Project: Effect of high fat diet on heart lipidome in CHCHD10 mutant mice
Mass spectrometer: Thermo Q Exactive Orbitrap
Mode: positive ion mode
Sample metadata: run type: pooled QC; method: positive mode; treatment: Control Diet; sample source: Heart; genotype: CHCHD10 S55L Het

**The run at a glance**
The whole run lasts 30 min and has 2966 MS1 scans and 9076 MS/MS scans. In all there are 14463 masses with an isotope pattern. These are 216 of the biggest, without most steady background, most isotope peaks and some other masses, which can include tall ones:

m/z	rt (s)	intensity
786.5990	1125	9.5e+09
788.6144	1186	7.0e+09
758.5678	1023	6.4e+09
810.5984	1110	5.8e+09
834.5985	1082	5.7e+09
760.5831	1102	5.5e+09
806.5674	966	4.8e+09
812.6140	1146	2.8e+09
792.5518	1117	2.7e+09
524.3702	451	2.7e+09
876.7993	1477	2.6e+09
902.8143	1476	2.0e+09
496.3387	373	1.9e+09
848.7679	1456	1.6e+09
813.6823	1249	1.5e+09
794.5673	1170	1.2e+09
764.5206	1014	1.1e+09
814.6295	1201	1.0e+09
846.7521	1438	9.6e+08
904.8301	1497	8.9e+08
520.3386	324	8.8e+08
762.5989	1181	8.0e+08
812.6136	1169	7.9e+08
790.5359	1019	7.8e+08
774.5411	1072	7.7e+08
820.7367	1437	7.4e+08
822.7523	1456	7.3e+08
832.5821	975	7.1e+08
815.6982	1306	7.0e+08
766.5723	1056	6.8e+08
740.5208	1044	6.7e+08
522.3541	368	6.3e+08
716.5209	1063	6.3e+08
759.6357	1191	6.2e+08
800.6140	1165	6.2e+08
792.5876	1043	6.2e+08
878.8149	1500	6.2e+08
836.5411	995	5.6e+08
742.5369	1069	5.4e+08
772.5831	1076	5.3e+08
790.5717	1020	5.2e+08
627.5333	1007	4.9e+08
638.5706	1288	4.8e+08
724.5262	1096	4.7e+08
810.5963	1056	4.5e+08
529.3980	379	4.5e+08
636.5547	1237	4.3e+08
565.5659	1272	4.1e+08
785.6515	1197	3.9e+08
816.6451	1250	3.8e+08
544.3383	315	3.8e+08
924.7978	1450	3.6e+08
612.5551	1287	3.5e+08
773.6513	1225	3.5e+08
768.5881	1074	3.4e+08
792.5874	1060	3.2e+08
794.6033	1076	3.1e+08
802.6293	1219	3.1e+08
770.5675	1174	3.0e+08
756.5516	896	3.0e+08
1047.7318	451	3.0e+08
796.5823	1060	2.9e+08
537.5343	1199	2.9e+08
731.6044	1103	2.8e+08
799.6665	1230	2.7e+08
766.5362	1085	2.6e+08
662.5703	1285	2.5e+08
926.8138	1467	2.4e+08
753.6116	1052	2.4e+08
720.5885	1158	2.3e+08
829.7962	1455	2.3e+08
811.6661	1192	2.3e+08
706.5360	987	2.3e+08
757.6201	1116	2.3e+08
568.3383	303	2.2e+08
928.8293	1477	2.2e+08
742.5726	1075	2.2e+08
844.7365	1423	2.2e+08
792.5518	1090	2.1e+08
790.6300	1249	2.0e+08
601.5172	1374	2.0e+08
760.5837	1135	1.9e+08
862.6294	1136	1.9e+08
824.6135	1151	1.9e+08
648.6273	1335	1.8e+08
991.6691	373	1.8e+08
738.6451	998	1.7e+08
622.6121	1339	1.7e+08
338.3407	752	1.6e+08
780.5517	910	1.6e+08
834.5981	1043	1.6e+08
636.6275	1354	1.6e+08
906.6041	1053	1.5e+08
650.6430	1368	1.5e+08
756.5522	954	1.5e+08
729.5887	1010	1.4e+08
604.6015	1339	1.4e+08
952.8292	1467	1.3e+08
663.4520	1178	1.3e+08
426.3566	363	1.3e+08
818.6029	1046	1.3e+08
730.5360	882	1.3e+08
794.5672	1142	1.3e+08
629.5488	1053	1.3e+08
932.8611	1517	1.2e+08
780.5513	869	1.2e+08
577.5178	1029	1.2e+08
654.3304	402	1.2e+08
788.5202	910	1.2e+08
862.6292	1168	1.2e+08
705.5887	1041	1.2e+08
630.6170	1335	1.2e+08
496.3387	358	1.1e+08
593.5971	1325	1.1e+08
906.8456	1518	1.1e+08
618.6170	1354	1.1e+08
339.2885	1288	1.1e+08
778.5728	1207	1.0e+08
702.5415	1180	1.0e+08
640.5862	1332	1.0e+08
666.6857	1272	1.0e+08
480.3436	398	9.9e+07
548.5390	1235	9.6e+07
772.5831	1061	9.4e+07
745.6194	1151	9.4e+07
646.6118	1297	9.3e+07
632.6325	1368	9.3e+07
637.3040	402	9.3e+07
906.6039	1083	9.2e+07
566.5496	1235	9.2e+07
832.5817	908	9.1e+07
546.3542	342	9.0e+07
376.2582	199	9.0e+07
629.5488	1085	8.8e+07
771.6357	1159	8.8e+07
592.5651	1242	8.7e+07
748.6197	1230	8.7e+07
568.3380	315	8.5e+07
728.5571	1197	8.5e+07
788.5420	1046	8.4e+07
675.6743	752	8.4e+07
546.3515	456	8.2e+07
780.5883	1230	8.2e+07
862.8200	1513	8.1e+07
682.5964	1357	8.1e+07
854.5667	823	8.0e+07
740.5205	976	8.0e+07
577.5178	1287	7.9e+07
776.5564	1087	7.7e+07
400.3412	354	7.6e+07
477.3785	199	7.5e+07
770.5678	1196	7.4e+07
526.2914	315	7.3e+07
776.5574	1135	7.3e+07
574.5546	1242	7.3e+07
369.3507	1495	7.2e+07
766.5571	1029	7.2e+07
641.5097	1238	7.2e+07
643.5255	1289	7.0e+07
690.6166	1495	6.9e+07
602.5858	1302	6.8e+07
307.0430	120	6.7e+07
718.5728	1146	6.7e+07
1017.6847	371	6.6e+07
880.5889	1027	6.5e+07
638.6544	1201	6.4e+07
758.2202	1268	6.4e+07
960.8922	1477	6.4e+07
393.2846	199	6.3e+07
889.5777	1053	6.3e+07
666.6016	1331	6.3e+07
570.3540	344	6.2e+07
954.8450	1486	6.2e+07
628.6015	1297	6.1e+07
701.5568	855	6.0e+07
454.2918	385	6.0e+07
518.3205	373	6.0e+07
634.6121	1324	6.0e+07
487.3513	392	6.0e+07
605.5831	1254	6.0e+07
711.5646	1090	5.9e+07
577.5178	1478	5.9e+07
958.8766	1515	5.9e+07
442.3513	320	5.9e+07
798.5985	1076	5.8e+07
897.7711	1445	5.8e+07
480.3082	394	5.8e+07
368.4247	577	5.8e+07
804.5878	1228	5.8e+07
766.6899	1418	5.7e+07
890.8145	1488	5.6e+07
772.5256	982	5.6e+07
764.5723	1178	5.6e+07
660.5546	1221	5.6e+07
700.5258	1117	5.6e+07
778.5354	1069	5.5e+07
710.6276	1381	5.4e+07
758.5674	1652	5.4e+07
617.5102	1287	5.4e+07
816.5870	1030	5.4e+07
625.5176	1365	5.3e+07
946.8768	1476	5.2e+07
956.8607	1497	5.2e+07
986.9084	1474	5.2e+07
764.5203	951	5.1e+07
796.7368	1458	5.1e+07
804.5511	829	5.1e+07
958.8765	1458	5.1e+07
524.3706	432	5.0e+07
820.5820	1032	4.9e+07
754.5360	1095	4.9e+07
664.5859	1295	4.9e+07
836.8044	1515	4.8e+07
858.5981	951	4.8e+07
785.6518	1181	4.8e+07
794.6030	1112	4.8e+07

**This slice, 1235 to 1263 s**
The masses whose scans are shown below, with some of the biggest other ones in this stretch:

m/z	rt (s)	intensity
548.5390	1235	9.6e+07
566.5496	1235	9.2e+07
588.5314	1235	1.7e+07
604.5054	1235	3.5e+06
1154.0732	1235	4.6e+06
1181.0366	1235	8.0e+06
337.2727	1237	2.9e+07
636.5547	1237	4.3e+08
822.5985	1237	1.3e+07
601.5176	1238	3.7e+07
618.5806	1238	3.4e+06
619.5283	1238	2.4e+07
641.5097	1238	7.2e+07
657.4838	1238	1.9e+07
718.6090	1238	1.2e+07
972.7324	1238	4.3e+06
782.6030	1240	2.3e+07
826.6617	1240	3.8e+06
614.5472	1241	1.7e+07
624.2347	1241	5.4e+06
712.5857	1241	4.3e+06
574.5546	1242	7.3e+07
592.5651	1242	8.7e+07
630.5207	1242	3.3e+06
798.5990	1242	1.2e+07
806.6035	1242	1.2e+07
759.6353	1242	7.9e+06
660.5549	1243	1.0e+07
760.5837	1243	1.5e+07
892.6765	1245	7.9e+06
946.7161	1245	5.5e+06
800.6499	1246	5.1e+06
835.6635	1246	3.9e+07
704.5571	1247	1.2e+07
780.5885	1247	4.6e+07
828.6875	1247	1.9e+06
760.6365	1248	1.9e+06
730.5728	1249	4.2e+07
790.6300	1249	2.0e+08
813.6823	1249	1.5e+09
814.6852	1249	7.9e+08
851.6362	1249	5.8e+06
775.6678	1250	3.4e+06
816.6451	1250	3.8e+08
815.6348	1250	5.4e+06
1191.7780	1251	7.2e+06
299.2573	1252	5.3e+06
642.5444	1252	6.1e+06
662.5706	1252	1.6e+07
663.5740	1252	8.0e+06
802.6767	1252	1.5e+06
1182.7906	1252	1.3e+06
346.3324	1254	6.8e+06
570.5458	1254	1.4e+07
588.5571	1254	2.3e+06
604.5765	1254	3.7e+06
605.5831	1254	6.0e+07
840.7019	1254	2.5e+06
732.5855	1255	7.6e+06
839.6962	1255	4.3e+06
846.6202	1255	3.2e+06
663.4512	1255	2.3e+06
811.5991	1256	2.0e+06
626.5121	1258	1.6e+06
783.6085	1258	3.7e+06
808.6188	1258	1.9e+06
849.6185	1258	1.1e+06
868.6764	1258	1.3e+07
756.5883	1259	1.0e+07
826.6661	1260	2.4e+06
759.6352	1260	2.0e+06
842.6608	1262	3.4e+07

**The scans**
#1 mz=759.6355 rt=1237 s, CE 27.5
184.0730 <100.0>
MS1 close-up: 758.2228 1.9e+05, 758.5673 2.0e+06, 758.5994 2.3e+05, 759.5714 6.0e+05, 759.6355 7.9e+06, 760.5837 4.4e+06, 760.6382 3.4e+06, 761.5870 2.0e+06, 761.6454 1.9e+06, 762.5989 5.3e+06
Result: [M+H]+ of SM 38:1;O2, C43H87N2O6P.

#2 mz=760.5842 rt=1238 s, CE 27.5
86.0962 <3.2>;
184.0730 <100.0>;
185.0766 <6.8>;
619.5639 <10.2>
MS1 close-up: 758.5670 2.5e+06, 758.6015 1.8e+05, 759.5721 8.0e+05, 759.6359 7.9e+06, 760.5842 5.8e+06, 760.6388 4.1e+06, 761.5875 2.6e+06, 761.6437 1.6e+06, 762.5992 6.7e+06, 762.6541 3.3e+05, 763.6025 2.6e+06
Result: The ion is C42H83NO8P+. Likely class: Glycerophospholipids.
Fragment ions: 619.5639 C40H75O4+

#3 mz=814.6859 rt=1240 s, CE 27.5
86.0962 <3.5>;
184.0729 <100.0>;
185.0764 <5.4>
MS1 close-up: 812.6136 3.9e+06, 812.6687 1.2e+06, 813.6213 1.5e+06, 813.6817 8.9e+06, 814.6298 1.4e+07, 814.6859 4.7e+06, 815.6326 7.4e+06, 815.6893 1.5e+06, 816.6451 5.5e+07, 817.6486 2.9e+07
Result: [M+H]+ of SM 42:2;O2, C47H93N2O6P. The selected precursor is its M+1 isotope peak. The spectrum may be mixed.

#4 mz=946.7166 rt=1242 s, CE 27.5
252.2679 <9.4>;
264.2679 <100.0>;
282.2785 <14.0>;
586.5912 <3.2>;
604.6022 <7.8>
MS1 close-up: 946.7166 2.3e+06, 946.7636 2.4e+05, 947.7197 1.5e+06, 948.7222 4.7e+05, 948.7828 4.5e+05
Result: Likely formula C52H99NO13 ([M+H]+, ion C52H100NO13+). Likely class: Sphingolipids.
Fragment ions: 252.2679 C17H34N+ | 264.2679 C18H34N+ | 282.2785 C18H36NO+ | 604.6022 C40H78NO2+

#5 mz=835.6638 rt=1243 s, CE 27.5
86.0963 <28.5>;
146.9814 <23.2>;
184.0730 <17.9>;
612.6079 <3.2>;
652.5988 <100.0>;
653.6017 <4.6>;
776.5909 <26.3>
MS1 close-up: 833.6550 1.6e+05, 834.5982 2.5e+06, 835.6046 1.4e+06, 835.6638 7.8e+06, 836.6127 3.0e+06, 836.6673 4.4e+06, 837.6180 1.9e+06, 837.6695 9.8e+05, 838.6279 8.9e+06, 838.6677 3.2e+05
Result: [M+Na]+ of SM 42:2;O2, C47H93N2O6P.
Fragment ions: 86.0963 C5H12N+ | 146.9814 C2H5NaO4P+ | 652.5988 C42H79NNaO2+ | 776.5909 C44H84NNaO6P+ (loss of C3H9N)

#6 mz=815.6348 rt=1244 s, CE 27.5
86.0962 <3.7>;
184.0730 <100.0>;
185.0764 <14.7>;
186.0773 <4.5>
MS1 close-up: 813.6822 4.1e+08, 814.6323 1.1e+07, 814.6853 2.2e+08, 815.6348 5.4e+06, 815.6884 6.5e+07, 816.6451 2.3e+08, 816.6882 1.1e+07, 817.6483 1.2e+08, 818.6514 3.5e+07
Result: [M+H]+ of PC 38:2, C46H88NO8P. The selected precursor is its M+1 isotope peak. The spectrum may be mixed.

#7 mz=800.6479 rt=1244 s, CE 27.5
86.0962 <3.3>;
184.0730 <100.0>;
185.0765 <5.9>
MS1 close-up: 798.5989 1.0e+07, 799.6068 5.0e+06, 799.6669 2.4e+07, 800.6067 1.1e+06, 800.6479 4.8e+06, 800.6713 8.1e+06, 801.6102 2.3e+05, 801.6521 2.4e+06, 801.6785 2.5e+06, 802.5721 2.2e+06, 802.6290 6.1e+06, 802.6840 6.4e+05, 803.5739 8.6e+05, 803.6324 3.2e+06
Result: Probably PC O-38:2, C46H90NO7P, as [M+H]+. The spectrum may be mixed.

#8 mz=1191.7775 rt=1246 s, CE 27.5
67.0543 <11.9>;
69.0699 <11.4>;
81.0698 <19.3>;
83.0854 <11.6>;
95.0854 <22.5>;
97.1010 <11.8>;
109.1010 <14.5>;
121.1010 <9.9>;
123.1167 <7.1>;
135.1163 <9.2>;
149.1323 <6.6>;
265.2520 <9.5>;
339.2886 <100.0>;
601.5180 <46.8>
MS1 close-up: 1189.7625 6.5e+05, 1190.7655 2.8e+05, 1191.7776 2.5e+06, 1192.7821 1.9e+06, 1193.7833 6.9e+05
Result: Tentatively CCCCCC=CCC=CCCCCCCCC(=O)OC(COC(=O)CCCCCCCC=CCCCCCCCC)COP(=O)(O)OCC(O)COP(=O)(O)OCC(O)COC(=O)CCCCCCCC=CCCCCCCCC or a related isomer (C63H116O16P2, [M+H]+). Likely class: Glycerophospholipids.
Fragment ions: 67.0543 C5H7+ | 69.0699 C5H9+ | 81.0698 C6H9+ | 83.0854 C6H11+ | 95.0854 C7H11+ | 97.1010 C7H13+ | 109.1010 C8H13+ | 121.1010 C9H13+ | 123.1167 C9H15+ | 135.1163 C10H15+ | 149.1323 C11H17+ | 265.2520 C18H33O+ | 339.2886 C21H39O3+

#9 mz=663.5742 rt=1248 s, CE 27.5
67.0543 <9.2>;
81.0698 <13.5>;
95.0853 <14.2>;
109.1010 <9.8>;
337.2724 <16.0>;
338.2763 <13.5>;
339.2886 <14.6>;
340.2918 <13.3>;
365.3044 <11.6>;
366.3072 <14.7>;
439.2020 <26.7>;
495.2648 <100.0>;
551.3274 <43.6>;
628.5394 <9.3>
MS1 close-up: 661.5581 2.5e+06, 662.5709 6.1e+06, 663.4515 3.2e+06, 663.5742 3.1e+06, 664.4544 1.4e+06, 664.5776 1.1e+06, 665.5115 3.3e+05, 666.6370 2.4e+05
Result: The ion is C41H76NO5+. The selected precursor is its M+1 isotope peak. The spectrum may be mixed.

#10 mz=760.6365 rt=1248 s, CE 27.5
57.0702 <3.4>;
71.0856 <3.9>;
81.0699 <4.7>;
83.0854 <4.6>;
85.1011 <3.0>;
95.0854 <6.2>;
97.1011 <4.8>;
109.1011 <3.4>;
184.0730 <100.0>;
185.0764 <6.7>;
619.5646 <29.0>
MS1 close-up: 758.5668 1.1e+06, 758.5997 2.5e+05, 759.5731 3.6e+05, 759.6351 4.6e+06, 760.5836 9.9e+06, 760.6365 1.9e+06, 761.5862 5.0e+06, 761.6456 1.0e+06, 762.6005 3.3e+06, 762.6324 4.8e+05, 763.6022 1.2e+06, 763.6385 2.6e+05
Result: [M+H]+ of SM 38:1;O2, C43H87N2O6P. The selected precursor is its M+1 isotope peak. The spectrum may be mixed.

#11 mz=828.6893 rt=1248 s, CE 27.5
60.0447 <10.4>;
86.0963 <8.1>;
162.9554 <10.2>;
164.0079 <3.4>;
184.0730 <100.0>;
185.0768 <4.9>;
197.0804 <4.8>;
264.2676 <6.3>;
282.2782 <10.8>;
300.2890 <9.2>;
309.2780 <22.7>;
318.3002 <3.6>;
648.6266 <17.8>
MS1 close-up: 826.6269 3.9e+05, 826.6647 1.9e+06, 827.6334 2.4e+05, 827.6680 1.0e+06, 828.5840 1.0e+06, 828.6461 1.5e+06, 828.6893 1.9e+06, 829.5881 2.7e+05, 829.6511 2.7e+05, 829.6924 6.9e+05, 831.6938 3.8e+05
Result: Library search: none. No formula scored well. By mass alone: 86.0963 C5H12N+, 60.0447 C2H6NO+. The spectrum may be mixed.

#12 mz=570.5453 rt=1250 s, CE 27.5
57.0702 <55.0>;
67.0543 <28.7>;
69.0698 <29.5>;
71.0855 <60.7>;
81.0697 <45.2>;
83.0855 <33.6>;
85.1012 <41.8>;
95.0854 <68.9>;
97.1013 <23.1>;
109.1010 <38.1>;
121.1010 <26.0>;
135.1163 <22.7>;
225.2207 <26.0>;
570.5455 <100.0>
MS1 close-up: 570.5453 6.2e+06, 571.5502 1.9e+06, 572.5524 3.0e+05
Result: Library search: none. Candidate ion formulas, none certain: C35H72NO4+, score 0.85. Under C35H72NO4+: assigned ions: 225.2207 C15H29O+, 135.1163 C10H15+, 121.1010 C9H13+, 109.1010 C8H13+, 97.1013 C7H13+, 95.0854 C7H11+, 85.1012 C6H13+, 83.0855 C6H11+, 81.0697 C6H9+, 71.0855 C5H11+, 69.0698 C5H9+, 67.0543 C5H7+, 57.0702 C4H9+.

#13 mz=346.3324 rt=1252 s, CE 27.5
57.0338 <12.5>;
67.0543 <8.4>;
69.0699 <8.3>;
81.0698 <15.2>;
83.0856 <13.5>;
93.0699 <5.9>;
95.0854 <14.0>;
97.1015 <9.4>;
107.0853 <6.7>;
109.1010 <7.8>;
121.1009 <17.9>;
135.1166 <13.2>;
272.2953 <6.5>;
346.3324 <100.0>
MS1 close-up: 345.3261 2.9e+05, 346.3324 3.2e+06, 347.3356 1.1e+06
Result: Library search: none. No formula scored well. By mass alone: 135.1166 C10H15+, 121.1009 C9H13+, 109.1010 C8H13+, 107.0853 C8H11+, 97.1015 C7H13+, 95.0854 C7H11+, 93.0699 C7H9+, 83.0856 C6H11+, 81.0698 C6H9+, 69.0699 C5H9+, 67.0543 C5H7+, 57.0338 C3H5O+.

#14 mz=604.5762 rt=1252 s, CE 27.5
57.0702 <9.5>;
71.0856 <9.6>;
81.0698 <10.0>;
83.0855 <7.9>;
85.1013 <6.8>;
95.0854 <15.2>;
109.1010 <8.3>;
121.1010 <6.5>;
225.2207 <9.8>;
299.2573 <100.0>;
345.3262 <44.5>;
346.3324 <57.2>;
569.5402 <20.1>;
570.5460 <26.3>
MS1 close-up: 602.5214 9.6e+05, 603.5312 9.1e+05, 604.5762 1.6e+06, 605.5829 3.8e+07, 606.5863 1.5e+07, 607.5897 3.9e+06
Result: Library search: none. No formula scored well. Precursor loses H2O + NH3 to 569.5402. By mass alone: 121.1010 C9H13+, 109.1010 C8H13+, 95.0854 C7H11+, 85.1013 C6H13+, 83.0855 C6H11+, 81.0698 C6H9+, 71.0856 C5H11+, 57.0702 C4H9+.

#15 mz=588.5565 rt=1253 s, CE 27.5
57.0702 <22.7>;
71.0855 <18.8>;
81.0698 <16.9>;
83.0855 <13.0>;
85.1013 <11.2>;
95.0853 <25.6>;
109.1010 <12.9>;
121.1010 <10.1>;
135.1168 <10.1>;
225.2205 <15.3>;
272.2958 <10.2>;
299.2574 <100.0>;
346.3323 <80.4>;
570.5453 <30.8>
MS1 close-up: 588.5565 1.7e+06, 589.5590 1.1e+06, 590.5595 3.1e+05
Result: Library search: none. Candidate ion formulas, none certain: C35H74NO5+, score 0.81. If right, neutral C35H73NO5, [M+H]+. Under C35H74NO5+: assigned product ions: 570.5453 C35H72NO4+, 346.3323 C20H44NO3+, 299.2574 C18H35O3+, 225.2205 C15H29O+, 135.1168 C10H15+, 121.1010 C9H13+, 109.1010 C8H13+, 95.0853 C7H11+, 85.1013 C6H13+, 83.0855 C6H11+, 81.0698 C6H9+, 71.0855 C5H11+, 57.0702 C4H9+. Precursor loses H2O to 570.5453.

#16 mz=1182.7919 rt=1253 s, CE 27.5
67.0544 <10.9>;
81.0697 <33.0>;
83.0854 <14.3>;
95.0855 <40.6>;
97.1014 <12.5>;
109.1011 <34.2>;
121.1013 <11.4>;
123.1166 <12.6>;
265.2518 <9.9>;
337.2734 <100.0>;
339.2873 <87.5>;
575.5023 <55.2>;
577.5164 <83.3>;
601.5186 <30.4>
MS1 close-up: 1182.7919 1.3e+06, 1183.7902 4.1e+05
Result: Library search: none. No formula scored well. By mass alone: 123.1166 C9H15+, 121.1013 C9H13+, 109.1011 C8H13+, 97.1014 C7H13+, 95.0855 C7H11+, 83.0854 C6H11+, 81.0697 C6H9+, 67.0544 C5H7+.

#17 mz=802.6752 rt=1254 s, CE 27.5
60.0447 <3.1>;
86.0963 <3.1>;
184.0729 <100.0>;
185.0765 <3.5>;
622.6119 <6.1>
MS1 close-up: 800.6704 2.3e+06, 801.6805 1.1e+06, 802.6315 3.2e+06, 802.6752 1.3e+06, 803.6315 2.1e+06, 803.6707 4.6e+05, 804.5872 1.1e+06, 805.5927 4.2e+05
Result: Ion formula probably C45H93N3O6P+. This ion alone may not settle the call. The spectrum may be mixed.
Fragment ions: 622.6119 C40H80NO3+

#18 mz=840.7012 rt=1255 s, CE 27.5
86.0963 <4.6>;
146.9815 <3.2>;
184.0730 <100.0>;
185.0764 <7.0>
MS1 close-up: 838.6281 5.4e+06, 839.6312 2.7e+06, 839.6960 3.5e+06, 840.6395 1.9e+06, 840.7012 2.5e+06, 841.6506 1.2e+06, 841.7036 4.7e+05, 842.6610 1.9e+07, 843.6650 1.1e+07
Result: Probably SM 44:3;O2, C49H95N2O6P, as [M+H]+. The selected precursor is its M+1 isotope peak.

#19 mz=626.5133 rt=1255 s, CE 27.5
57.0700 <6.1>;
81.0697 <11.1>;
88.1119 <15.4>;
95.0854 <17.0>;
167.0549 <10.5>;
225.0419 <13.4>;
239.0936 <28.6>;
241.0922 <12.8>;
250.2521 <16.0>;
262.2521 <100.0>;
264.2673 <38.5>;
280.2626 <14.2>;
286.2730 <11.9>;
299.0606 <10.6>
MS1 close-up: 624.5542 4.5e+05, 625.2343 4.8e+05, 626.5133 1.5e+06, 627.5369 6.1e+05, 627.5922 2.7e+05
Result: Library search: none. No formula scored well. By mass alone: 95.0854 C7H11+, 88.1119 C5H14N+, 81.0697 C6H9+, 57.0700 C4H9+.

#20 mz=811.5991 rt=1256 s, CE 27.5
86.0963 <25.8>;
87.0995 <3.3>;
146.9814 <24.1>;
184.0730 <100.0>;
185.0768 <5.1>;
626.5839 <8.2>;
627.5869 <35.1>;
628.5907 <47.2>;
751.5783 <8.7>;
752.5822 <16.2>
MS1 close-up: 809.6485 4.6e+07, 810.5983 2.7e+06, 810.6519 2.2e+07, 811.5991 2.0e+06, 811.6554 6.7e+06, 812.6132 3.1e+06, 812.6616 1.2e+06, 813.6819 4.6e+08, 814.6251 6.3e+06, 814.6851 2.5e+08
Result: Probably PC 38:4, C46H84NO8P, as [M+H]+. The selected precursor is its M+1 isotope peak. The spectrum may be mixed.

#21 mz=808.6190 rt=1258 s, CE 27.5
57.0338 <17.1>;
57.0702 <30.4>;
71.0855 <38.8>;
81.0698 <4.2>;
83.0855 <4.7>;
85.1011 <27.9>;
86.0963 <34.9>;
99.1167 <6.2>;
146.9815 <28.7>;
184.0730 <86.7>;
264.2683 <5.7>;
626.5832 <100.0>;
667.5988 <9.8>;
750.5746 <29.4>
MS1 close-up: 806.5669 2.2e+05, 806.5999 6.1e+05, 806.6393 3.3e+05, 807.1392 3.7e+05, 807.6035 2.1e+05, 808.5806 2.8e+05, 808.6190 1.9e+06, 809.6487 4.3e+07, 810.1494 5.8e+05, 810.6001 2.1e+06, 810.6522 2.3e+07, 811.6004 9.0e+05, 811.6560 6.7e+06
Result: Ion formula probably C47H87NO7P+. The call may need more than this one scan.
Fragment ions: 57.0338 C3H5O+ | 57.0702 C4H9+ | 71.0855 C5H11+ | 81.0698 C6H9+ | 83.0855 C6H11+ | 85.1011 C6H13+ | 86.0963 C5H12N+ | 99.1167 C7H15+ | 264.2683 C18H34N+ | 667.5988 C45H79O3+

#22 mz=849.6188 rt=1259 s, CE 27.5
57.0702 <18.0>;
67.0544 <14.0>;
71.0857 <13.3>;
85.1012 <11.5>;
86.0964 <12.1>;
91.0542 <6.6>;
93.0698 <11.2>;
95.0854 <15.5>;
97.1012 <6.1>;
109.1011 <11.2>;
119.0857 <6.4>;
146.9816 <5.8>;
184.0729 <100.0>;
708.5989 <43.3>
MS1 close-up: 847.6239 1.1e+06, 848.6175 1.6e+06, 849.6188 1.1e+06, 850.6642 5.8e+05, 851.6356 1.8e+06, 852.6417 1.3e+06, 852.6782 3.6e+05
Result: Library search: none. No formula scored well. Precursor loses C2H8NO4P to 708.5989. By mass alone: 119.0857 C9H11+, 109.1011 C8H13+, 97.1012 C7H13+, 95.0854 C7H11+, 93.0698 C7H9+, 91.0542 C7H7+, 86.0964 C5H12N+, 85.1012 C6H13+, 71.0857 C5H11+, 67.0544 C5H7+, 57.0702 C4H9+.

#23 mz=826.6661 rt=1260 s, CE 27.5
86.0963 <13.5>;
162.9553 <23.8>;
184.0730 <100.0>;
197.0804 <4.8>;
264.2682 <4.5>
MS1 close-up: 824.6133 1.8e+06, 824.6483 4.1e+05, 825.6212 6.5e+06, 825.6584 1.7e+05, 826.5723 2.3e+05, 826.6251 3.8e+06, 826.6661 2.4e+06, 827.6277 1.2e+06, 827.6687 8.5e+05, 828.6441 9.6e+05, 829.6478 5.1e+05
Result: Likely formula C48H92NO7P ([M+H]+, ion C48H93NO7P+). Likely class: Glycerophospholipids. The spectrum may be mixed.
Fragment ions: 86.0963 C5H12N+ | 197.0804 C10H13O4+ | 264.2682 C18H34N+

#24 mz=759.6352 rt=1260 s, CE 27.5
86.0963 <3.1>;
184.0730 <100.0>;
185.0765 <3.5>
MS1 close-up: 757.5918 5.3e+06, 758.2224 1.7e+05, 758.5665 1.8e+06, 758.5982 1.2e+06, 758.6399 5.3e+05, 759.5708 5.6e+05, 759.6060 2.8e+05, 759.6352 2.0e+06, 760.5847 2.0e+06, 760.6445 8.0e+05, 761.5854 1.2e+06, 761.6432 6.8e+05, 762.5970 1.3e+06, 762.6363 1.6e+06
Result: [M+H]+ of SM 38:1;O2, C43H87N2O6P.

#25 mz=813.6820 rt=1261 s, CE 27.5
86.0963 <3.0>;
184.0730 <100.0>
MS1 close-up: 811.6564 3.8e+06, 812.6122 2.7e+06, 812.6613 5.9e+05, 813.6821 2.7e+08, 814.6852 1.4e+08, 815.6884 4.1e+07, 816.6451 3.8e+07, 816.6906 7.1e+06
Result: This mass peaks at the same time as that of scan 5, and together they fit one molecule, C47H93N2O6P, as [M+Na]+ there and [M+H]+ here. That would make the ion C47H94N2O6P+.

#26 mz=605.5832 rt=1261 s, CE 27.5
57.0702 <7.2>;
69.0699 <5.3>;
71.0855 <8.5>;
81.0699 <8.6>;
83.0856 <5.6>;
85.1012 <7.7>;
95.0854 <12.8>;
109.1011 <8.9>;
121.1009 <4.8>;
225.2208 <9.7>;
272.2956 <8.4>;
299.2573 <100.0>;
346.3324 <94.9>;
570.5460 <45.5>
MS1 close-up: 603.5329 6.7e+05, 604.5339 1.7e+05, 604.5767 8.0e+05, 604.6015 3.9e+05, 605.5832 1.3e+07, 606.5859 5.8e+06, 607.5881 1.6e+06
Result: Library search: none. No formula scored well. Precursor loses H2O + NH3 to 570.5460. By mass alone: 109.1011 C8H13+, 95.0854 C7H11+, 85.1012 C6H13+, 83.0856 C6H11+, 81.0699 C6H9+, 71.0855 C5H11+, 69.0699 C5H9+, 57.0702 C4H9+.

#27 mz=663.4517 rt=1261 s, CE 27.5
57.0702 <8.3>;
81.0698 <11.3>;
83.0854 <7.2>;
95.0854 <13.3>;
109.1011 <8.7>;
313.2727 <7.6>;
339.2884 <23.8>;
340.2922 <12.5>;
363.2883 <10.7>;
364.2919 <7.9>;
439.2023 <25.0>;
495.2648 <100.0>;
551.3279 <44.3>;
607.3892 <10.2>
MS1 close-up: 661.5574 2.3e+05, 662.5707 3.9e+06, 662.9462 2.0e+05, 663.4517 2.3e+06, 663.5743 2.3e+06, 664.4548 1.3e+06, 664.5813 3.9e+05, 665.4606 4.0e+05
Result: Likely formula C42H63O4P ([M+H]+, ion C42H64O4P+).
Fragment ions: 57.0702 C4H9+ | 81.0698 C6H9+ | 83.0854 C6H11+ | 95.0854 C7H11+ | 109.1011 C8H13+ | 439.2023 C26H32O4P+ | 495.2648 C30H40O4P+ | 551.3279 C34H48O4P+ | 607.3892 C38H56O4P+ (loss of C4H8)

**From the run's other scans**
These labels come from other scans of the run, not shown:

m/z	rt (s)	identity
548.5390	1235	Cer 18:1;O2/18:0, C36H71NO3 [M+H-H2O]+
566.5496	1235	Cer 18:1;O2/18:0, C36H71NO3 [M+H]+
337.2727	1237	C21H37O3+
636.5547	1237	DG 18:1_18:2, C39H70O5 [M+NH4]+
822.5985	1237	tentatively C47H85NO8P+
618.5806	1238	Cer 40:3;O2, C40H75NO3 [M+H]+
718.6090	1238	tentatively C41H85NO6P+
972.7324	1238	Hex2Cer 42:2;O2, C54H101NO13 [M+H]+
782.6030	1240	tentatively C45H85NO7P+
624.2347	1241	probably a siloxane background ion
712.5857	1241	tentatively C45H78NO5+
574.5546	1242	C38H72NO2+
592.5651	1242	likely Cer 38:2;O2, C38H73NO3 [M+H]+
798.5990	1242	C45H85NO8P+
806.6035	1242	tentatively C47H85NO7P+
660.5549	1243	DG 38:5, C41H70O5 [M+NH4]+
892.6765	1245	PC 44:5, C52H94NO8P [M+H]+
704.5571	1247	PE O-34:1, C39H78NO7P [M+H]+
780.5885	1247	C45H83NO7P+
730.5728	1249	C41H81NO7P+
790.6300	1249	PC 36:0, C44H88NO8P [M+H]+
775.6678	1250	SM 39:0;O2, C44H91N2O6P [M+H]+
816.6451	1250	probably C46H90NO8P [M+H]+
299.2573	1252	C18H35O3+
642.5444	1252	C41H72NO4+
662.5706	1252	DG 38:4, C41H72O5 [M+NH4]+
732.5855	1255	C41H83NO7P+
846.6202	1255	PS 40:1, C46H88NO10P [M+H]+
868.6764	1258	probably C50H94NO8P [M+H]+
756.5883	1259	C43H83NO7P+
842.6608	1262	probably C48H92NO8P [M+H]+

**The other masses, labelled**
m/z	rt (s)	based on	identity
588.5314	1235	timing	probably [M+Na]+ of the molecule that gives 566.5496 (Cer 18:1;O2/18:0)
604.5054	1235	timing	probably [M+K]+ of the molecule that gives 566.5496 (Cer 18:1;O2/18:0)
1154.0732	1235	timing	probably [2M+Na]+ of the molecule that gives 566.5496 (Cer 18:1;O2/18:0)
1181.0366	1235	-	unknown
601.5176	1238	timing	probably [M+H-H2O]+ of the molecule that gives 636.5547 (DG 18:1_18:2)
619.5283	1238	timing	probably [M+H]+ of the molecule that gives 636.5547 (DG 18:1_18:2)
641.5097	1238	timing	probably [M+Na]+ of the molecule that gives 636.5547 (DG 18:1_18:2)
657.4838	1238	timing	probably [M+K]+ of the molecule that gives 636.5547 (DG 18:1_18:2)
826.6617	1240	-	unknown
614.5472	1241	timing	probably [M+Na]+ of the molecule that gives 592.5651 (likely Cer 38:2;O2)
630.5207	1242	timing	probably [M+K]+ of the molecule that gives 592.5651 (likely Cer 38:2;O2)
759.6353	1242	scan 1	SM 38:1;O2, C43H87N2O6P [M+H]+
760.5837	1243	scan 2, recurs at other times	C42H83NO8P+ (perhaps background, or a peak's tail)
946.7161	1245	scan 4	probably C52H99NO13 [M+H]+
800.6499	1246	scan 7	likely PC O-38:2, C46H90NO7P [M+H]+ (the spectrum may be mixed)
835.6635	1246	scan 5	SM 42:2;O2, C47H93N2O6P [M+Na]+
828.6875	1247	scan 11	unknown
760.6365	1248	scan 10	perhaps an isotope peak of C43H88N2O6P+
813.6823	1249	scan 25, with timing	probably [M+H]+ of the molecule that gives 835.6635 (SM 42:2;O2)
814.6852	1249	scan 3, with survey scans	probably an isotope peak of 813.6823
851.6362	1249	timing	probably [M+K]+ of the molecule that gives 835.6635 (SM 42:2;O2)
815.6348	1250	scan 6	perhaps an isotope peak of C46H89NO8P+
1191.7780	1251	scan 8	tentatively CCCCCC=CCC=CCCCCCCCC(=O)OC(COC(=O)CCCCCCCC=CCCCCCCCC)COP(=O)(O)OCC(O)COP(=O)(O)OCC(O)COC(=O)CCCCCCCC=CCCCCCCCC or an isomer, C63H116O16P2 [M+H]+
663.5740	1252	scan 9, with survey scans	probably an isotope peak of 662.5706
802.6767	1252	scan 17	tentatively C45H93N3O6P+ (the spectrum may be mixed)
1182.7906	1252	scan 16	unknown
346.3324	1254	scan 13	unknown
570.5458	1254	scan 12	unknown
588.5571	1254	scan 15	unknown
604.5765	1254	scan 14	unknown
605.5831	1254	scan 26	unknown
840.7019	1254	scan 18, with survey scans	probably an isotope peak of 839.6962
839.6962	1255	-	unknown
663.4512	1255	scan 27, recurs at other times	probably C42H63O4P [M+H]+ (perhaps background, or a peak's tail)
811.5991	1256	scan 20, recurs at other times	perhaps an isotope peak of C46H85NO8P+ (perhaps background, or a peak's tail)
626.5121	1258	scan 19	unknown
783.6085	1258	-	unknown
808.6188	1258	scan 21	tentatively C47H87NO7P+
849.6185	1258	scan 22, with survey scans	probably an isotope peak of 846.6202
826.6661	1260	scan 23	probably C48H92NO7P [M+H]+ (the spectrum may be mixed)
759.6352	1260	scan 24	SM 38:1;O2, C43H87N2O6P [M+H]+

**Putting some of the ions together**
- At 1235 s, 4 masses probably come from one molecule, Cer 18:1;O2/18:0 (C36H71NO3): 566.5496 [M+H]+, 588.5314 [M+Na]+, 604.5054 [M+K]+ and 1154.0732 [2M+Na]+.
- At 1237 s, 5 masses probably come from one molecule, DG 18:1_18:2 (C39H70O5): 636.5547 [M+NH4]+, 619.5283 [M+H]+, 641.5097 [M+Na]+, 657.4838 [M+K]+ and 601.5176 [M+H-H2O]+.
- At 1242 s, 3 masses probably come from one molecule, likely Cer 38:2;O2 (C38H73NO3): 592.5651 [M+H]+, 614.5472 [M+Na]+ and 630.5207 [M+K]+.
- At 1246 s, 3 masses probably come from one molecule, SM 42:2;O2 (C47H93N2O6P): 835.6635 [M+Na]+, 813.6823 [M+H]+ and 851.6362 [M+K]+.